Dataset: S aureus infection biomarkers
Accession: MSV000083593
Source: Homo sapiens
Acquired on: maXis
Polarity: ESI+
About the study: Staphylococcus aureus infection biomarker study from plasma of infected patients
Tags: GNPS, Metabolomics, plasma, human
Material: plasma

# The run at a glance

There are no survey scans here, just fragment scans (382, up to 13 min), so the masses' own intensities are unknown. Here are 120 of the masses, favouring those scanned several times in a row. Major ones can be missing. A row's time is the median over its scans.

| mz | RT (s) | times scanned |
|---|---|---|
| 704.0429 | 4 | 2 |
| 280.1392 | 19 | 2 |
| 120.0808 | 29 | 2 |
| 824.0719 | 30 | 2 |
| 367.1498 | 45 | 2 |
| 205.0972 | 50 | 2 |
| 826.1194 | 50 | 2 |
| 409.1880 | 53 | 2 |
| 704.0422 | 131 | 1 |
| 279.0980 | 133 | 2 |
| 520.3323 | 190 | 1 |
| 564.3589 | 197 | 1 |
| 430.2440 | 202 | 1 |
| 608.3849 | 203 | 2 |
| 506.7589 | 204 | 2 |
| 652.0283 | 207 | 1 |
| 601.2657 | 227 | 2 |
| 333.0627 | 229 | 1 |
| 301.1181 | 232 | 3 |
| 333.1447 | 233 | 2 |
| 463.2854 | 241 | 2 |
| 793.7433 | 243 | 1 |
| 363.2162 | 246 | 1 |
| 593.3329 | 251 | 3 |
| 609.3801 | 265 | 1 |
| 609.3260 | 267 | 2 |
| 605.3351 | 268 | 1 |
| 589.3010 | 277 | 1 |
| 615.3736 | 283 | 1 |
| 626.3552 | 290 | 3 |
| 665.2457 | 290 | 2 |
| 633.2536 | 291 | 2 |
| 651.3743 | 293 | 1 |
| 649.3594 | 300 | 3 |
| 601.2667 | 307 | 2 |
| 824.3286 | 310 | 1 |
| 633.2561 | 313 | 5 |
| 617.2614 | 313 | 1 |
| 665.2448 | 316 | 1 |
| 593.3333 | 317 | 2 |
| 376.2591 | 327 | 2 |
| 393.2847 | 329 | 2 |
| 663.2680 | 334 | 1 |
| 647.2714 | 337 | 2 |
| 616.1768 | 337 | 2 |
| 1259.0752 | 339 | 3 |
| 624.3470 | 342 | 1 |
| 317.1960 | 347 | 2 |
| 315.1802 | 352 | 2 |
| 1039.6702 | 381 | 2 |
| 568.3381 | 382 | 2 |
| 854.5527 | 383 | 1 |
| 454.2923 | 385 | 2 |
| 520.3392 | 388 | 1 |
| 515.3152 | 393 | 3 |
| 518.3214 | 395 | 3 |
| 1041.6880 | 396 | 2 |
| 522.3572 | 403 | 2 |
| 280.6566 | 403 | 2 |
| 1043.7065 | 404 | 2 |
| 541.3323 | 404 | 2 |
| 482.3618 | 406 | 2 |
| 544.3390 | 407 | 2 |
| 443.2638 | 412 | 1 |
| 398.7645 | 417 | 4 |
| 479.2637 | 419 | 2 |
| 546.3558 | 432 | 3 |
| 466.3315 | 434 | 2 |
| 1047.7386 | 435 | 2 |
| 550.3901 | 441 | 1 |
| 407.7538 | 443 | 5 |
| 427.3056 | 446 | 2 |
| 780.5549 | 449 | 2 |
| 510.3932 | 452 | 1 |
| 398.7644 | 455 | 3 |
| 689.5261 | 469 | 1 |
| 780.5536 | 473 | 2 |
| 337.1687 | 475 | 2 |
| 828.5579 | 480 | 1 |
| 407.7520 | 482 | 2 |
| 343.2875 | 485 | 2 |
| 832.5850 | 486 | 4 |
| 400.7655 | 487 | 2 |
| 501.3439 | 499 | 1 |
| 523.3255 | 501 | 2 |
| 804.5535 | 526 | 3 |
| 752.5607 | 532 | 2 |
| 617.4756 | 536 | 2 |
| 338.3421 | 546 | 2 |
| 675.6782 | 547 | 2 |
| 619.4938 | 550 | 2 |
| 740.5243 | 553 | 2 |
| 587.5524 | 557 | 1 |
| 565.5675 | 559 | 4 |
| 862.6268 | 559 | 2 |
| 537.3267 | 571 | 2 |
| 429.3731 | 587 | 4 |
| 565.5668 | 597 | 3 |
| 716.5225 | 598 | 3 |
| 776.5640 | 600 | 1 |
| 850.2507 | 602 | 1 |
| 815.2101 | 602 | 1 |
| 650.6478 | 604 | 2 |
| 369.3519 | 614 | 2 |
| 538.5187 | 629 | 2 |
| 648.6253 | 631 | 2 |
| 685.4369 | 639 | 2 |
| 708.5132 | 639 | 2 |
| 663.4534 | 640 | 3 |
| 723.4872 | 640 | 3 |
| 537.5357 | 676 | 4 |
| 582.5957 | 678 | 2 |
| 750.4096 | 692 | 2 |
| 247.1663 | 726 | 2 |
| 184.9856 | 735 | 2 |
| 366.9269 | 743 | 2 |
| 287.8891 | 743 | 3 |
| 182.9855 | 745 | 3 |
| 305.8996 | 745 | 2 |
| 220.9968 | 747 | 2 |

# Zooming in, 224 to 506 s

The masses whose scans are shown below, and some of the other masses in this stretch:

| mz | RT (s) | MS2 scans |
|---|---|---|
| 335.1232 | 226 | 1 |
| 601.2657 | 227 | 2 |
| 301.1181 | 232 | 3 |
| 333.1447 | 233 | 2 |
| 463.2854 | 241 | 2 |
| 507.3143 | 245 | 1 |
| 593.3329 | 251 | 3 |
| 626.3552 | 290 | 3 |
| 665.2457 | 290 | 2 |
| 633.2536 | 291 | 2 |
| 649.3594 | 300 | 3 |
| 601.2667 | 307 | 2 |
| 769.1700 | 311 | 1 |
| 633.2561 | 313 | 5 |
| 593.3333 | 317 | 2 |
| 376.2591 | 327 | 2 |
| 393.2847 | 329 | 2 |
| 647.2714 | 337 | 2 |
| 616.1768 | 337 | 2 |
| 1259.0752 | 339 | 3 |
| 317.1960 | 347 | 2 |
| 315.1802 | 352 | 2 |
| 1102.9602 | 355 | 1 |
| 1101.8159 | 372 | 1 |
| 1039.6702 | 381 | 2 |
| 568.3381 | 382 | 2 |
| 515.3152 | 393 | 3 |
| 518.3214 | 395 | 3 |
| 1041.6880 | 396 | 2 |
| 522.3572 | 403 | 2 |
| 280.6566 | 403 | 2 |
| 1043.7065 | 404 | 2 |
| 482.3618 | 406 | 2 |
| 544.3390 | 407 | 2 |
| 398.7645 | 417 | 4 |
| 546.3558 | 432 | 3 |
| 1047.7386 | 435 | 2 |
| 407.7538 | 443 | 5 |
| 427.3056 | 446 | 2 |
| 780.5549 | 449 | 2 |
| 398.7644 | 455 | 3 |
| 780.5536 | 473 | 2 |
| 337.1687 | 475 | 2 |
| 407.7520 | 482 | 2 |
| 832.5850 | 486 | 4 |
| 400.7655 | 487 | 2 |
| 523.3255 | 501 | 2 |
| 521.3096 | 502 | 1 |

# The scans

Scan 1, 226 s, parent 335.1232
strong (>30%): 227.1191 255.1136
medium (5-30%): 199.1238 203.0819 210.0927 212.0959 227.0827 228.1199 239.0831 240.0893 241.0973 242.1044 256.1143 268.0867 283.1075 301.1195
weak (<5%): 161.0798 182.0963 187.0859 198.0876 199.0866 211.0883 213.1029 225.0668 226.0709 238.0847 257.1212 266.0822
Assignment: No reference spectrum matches. Formula candidates: C16H19N2O6+, score 0.58. Top candidate: [M+H]+ of C16H18N2O6. Under C16H19N2O6+: peaks explained: 255.1136 C15H15N2O2+, 242.1044 C11H16NO5+, 241.0973 C14H13N2O2+, 239.0831 C14H11N2O2+, 227.1191 C14H15N2O+, 227.0827 C13H11N2O2+, 211.0883 C13H11N2O+, 210.0927 C14H12NO+, 203.0819 C11H11N2O2+, 199.1238 C13H15N2+, 199.0866 C12H11N2O+, 187.0859 C11H11N2O+.

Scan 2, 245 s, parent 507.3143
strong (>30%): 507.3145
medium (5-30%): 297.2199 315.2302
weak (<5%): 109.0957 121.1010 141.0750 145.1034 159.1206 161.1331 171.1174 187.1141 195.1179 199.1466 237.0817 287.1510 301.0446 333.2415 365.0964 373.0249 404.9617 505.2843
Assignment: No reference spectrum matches. Formula: undetermined. Fragments with one fitting formula: 171.1174 C13H15+, 161.1331 C12H17+, 121.1010 C9H13+.

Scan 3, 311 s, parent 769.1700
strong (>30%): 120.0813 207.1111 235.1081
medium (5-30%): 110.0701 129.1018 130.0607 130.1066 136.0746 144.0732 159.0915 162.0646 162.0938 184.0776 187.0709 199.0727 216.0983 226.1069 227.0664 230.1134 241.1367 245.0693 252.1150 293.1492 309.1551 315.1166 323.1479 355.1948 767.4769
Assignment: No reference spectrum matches. Formula: undetermined. Fragments with one fitting formula: 159.0915 C10H11N2+, 120.0813 C8H10N+.

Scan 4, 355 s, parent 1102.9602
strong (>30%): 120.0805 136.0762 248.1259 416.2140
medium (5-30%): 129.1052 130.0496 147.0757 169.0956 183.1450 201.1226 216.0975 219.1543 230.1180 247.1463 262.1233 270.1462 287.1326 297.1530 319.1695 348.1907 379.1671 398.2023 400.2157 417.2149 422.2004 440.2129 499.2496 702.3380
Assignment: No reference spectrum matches. Formula: undetermined. Fragments with one fitting formula: 147.0757 C5H11N2O3+, 130.0496 C5H8NO3+, 120.0805 C8H10N+.

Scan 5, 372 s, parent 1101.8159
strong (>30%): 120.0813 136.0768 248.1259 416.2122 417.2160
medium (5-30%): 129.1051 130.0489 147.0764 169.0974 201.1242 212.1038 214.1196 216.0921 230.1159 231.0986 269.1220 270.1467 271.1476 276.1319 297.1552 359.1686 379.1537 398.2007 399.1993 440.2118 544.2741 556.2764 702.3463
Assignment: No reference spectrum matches. Formula: undetermined. Fragments with one fitting formula: 136.0768 C8H10NO+, 120.0813 C8H10N+.

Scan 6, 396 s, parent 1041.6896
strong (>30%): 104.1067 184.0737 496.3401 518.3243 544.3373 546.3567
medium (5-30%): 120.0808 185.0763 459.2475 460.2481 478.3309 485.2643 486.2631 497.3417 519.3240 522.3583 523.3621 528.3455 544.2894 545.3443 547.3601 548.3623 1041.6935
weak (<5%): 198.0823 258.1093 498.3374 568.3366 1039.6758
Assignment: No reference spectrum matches. Formula: undetermined. Fragments with one fitting formula: 120.0808 C8H10N+, 104.1067 C5H14NO+.

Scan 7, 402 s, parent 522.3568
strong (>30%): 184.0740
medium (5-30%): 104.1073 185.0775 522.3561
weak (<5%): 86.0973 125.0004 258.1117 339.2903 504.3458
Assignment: [M+H]+ of LPC 18:1, C26H52NO7P (rule-based lipid annotation). The chain is known only by its carbons and double bonds.
Peaks: 522.3561 = precursor; 184.0740 = C5H15NO4P+; 125.0004 = C2H6O4P+; 104.1073 = C5H14NO+

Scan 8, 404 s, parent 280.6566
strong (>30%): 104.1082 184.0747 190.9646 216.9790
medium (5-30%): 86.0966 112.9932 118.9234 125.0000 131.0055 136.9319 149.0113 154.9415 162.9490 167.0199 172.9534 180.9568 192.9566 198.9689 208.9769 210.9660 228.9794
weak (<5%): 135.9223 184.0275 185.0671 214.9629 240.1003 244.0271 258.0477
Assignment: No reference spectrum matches. Formula: undetermined.

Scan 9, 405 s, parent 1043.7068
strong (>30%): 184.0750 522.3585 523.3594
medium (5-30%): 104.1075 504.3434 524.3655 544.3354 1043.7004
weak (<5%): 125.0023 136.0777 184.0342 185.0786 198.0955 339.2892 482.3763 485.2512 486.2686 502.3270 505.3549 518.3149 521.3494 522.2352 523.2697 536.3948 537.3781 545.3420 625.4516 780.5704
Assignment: Comes out with scan 7, and the two masses fit one molecule, C26H52NO7P, as [M+H]+ there and [2M+H]+ here. So this ion is probably C52H105N2O14P2+.

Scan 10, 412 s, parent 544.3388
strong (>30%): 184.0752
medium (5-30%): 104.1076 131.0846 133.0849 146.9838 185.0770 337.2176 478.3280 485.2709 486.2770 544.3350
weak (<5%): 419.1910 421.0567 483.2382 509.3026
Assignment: Appears at about the same time as scan 7, and the two masses fit one molecule, C26H52NO7P, as [M+H]+ there and [M+Na]+ here. The ion is then C26H52NNaO7P+.
Peaks: 544.3350 = precursor; 184.0752 = C12H10NO+; 146.9838 = C4H4O4P+; 131.0846 = C10H11+; 104.1076 = C5H14NO+

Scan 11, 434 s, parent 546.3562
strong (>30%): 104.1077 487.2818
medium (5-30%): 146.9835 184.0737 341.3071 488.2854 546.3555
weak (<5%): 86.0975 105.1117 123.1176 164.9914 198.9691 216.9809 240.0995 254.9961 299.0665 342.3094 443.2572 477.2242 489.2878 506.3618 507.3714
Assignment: LPC 18:0, C26H54NO7P, [M+Na]+ (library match). Branching and the place of the chain on the backbone are not determined. Compound class: lysophosphatidylcholine.
Peaks: 546.3555 = precursor; 487.2818 = C23H45NaO7P+; 341.3071 = C21H41O3+; 146.9835 = C4H4O4P+; 104.1077 = C5H14NO+; 86.0975 = C5H12N+

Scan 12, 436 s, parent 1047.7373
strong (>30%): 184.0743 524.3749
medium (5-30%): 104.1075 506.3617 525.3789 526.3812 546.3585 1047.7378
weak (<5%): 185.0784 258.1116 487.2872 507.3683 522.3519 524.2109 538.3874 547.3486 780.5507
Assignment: Elutes with scan 11, and the two masses fit one molecule, C26H54NO7P, as [M+Na]+ there and [2M+H]+ here. That would make the ion C52H109N2O14P2+.

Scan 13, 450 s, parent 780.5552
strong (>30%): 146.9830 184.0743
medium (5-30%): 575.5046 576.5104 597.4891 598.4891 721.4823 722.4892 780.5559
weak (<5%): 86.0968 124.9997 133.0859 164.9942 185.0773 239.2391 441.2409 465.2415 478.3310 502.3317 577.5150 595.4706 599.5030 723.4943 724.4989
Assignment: Best ion formula, uncertain: C42H80NNaO8P+. (p = 0.62). Likely class: Glycerophospholipids.
Peaks: 780.5559 = precursor; 721.4823 = C39H71NaO8P+; 146.9830 = C2H5NaO4P+

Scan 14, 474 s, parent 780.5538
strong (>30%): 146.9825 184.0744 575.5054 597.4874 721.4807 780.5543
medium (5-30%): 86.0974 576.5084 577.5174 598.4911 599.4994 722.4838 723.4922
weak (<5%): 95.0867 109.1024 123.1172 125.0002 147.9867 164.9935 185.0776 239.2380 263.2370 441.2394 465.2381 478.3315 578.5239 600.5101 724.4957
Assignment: A weak lead: PC 34:2, C42H80NO8P, [M+Na]+. (p = 0.60).
Peaks: 723.4922 = C39H73NaO8P+; 721.4807 = C39H71NaO8P+; 465.2381 = C23H39NaO6P+; 146.9825 = C2H5NaO4P+; 86.0974 = C5H12N+

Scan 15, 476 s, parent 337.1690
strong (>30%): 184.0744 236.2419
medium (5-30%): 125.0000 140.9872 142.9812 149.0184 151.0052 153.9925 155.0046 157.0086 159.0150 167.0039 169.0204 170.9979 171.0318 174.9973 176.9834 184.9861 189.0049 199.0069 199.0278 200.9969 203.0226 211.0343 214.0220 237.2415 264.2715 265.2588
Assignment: Likely metal adduct ion. A better scan would help confirm this. (p = 0.65)

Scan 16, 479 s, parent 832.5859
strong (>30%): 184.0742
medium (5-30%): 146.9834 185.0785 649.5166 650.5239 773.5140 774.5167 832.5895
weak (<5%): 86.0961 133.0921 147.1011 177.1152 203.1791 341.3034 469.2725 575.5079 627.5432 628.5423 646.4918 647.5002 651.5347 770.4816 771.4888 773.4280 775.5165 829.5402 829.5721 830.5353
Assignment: Best ion formula, uncertain: C46H84NNaO8P+. (p = 0.61). Likely class: Glycerophospholipids.
Peaks: 832.5895 = precursor; 773.5140 = C43H75NaO8P+; 146.9834 = C4H4O4P+

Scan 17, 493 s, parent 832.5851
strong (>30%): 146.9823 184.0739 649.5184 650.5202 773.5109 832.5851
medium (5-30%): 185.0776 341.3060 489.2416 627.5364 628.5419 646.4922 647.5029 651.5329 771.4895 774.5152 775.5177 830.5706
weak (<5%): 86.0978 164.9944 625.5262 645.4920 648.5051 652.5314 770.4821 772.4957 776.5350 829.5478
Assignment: Best ion formula, uncertain: C46H84NNaO8P+. (p = 0.61). Likely class: Glycerophospholipids.
Peaks: 832.5851 = precursor; 773.5109 = C43H75NaO8P+; 489.2416 = C25H39NaO6P+; 341.3060 = C21H41O3+; 146.9823 = C2H5NaO4P+

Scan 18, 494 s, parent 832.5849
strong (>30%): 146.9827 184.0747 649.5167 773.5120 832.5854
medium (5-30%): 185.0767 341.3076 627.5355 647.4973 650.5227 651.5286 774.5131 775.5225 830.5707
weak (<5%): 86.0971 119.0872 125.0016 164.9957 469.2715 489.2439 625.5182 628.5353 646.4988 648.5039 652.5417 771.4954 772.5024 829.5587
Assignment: Best ion formula, uncertain: C46H84NNaO8P+. (p = 0.61).
Peaks: 832.5854 = precursor; 775.5225 = C43H77NaO8P+; 773.5120 = C43H75NaO8P+; 146.9827 = C2H5NaO4P+

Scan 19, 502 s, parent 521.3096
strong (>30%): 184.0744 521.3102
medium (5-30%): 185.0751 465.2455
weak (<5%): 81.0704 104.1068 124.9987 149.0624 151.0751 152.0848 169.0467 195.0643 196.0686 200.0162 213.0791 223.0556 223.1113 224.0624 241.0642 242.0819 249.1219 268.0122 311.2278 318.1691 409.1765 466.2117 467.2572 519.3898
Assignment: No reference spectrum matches. Formula: undetermined. Mass differences fit C4H8 to 465.2455. Fragments with one fitting formula: 104.1068 C5H14NO+, 81.0704 C6H9+.

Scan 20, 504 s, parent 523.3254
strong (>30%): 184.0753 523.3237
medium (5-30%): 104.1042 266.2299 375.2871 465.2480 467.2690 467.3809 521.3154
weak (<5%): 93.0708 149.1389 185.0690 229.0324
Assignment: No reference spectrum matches. Formula: undetermined. Fragments with one fitting formula: 149.1389 C5H17N4O+, 93.0708 C7H9+.

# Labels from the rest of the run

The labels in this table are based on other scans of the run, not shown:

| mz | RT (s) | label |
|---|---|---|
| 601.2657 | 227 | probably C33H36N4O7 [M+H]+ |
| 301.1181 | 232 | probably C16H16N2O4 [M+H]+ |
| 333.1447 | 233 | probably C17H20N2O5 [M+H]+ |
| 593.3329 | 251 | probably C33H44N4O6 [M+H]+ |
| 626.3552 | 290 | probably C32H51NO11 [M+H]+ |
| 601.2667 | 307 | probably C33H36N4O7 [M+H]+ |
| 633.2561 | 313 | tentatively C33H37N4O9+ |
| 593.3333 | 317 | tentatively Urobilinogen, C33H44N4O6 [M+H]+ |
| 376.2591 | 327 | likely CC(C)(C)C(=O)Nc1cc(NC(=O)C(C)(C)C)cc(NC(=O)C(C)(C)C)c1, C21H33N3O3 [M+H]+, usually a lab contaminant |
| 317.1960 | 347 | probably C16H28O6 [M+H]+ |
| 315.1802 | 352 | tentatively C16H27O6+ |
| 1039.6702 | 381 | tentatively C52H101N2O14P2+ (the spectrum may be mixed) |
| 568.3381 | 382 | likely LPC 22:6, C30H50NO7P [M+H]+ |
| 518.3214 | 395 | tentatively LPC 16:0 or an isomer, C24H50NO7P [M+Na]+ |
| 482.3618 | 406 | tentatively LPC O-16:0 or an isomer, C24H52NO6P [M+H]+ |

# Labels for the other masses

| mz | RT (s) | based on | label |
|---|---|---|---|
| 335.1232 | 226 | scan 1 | unknown |
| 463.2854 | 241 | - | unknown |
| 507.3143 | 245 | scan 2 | unknown |
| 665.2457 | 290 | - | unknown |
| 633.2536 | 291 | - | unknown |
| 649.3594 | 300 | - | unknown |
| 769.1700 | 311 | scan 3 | unknown |
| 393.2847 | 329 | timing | probably [M+NH4]+ of the molecule that gives 376.2591 (C21H33N3O3), usually a lab contaminant |
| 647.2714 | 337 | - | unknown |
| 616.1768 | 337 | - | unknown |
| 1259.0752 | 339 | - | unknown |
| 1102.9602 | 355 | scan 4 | unknown |
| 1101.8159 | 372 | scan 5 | unknown |
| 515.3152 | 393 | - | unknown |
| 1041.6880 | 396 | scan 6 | unknown |
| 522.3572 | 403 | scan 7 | LPC 18:1, C26H52NO7P [M+H]+ |
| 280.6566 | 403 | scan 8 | unknown |
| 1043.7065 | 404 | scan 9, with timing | probably [2M+H]+ of the molecule that gives 522.3572 (LPC 18:1) |
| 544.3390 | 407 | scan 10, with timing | probably [M+Na]+ of the molecule that gives 522.3572 (LPC 18:1) |
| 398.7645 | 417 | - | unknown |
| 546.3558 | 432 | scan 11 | putatively LPC 18:0, C26H54NO7P [M+Na]+ |
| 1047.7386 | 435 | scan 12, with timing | probably [2M+H]+ of the molecule that gives 546.3558 (putatively LPC 18:0) |
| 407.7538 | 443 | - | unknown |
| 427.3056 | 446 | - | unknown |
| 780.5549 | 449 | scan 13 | tentatively C42H80NNaO8P+ |
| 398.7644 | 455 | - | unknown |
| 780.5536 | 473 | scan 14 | tentatively PC 34:2, C42H80NO8P [M+Na]+ |
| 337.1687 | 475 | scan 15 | probably a metal adduct ion |
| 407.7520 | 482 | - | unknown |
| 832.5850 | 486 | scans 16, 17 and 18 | tentatively C46H84NNaO8P+ |
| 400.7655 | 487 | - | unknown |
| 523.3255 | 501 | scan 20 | unknown |
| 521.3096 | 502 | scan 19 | unknown |

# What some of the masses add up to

- At 327 s, 2 masses probably come from one molecule, likely CC(C)(C)C(=O)Nc1cc(NC(=O)C(C)(C)C)cc(NC(=O)C(C)(C)C)c1 (C21H33N3O3), usually a lab contaminant: 376.2591 [M+H]+ and 393.2847 [M+NH4]+.
- At 403 s, 3 masses probably come from one molecule, LPC 18:1 (C26H52NO7P): 522.3572 [M+H]+, 544.3390 [M+Na]+ and 1043.7065 [2M+H]+.
- At 432 s, 2 masses probably come from one molecule, putatively LPC 18:0 (C26H54NO7P): 546.3558 [M+Na]+ and 1047.7386 [2M+H]+.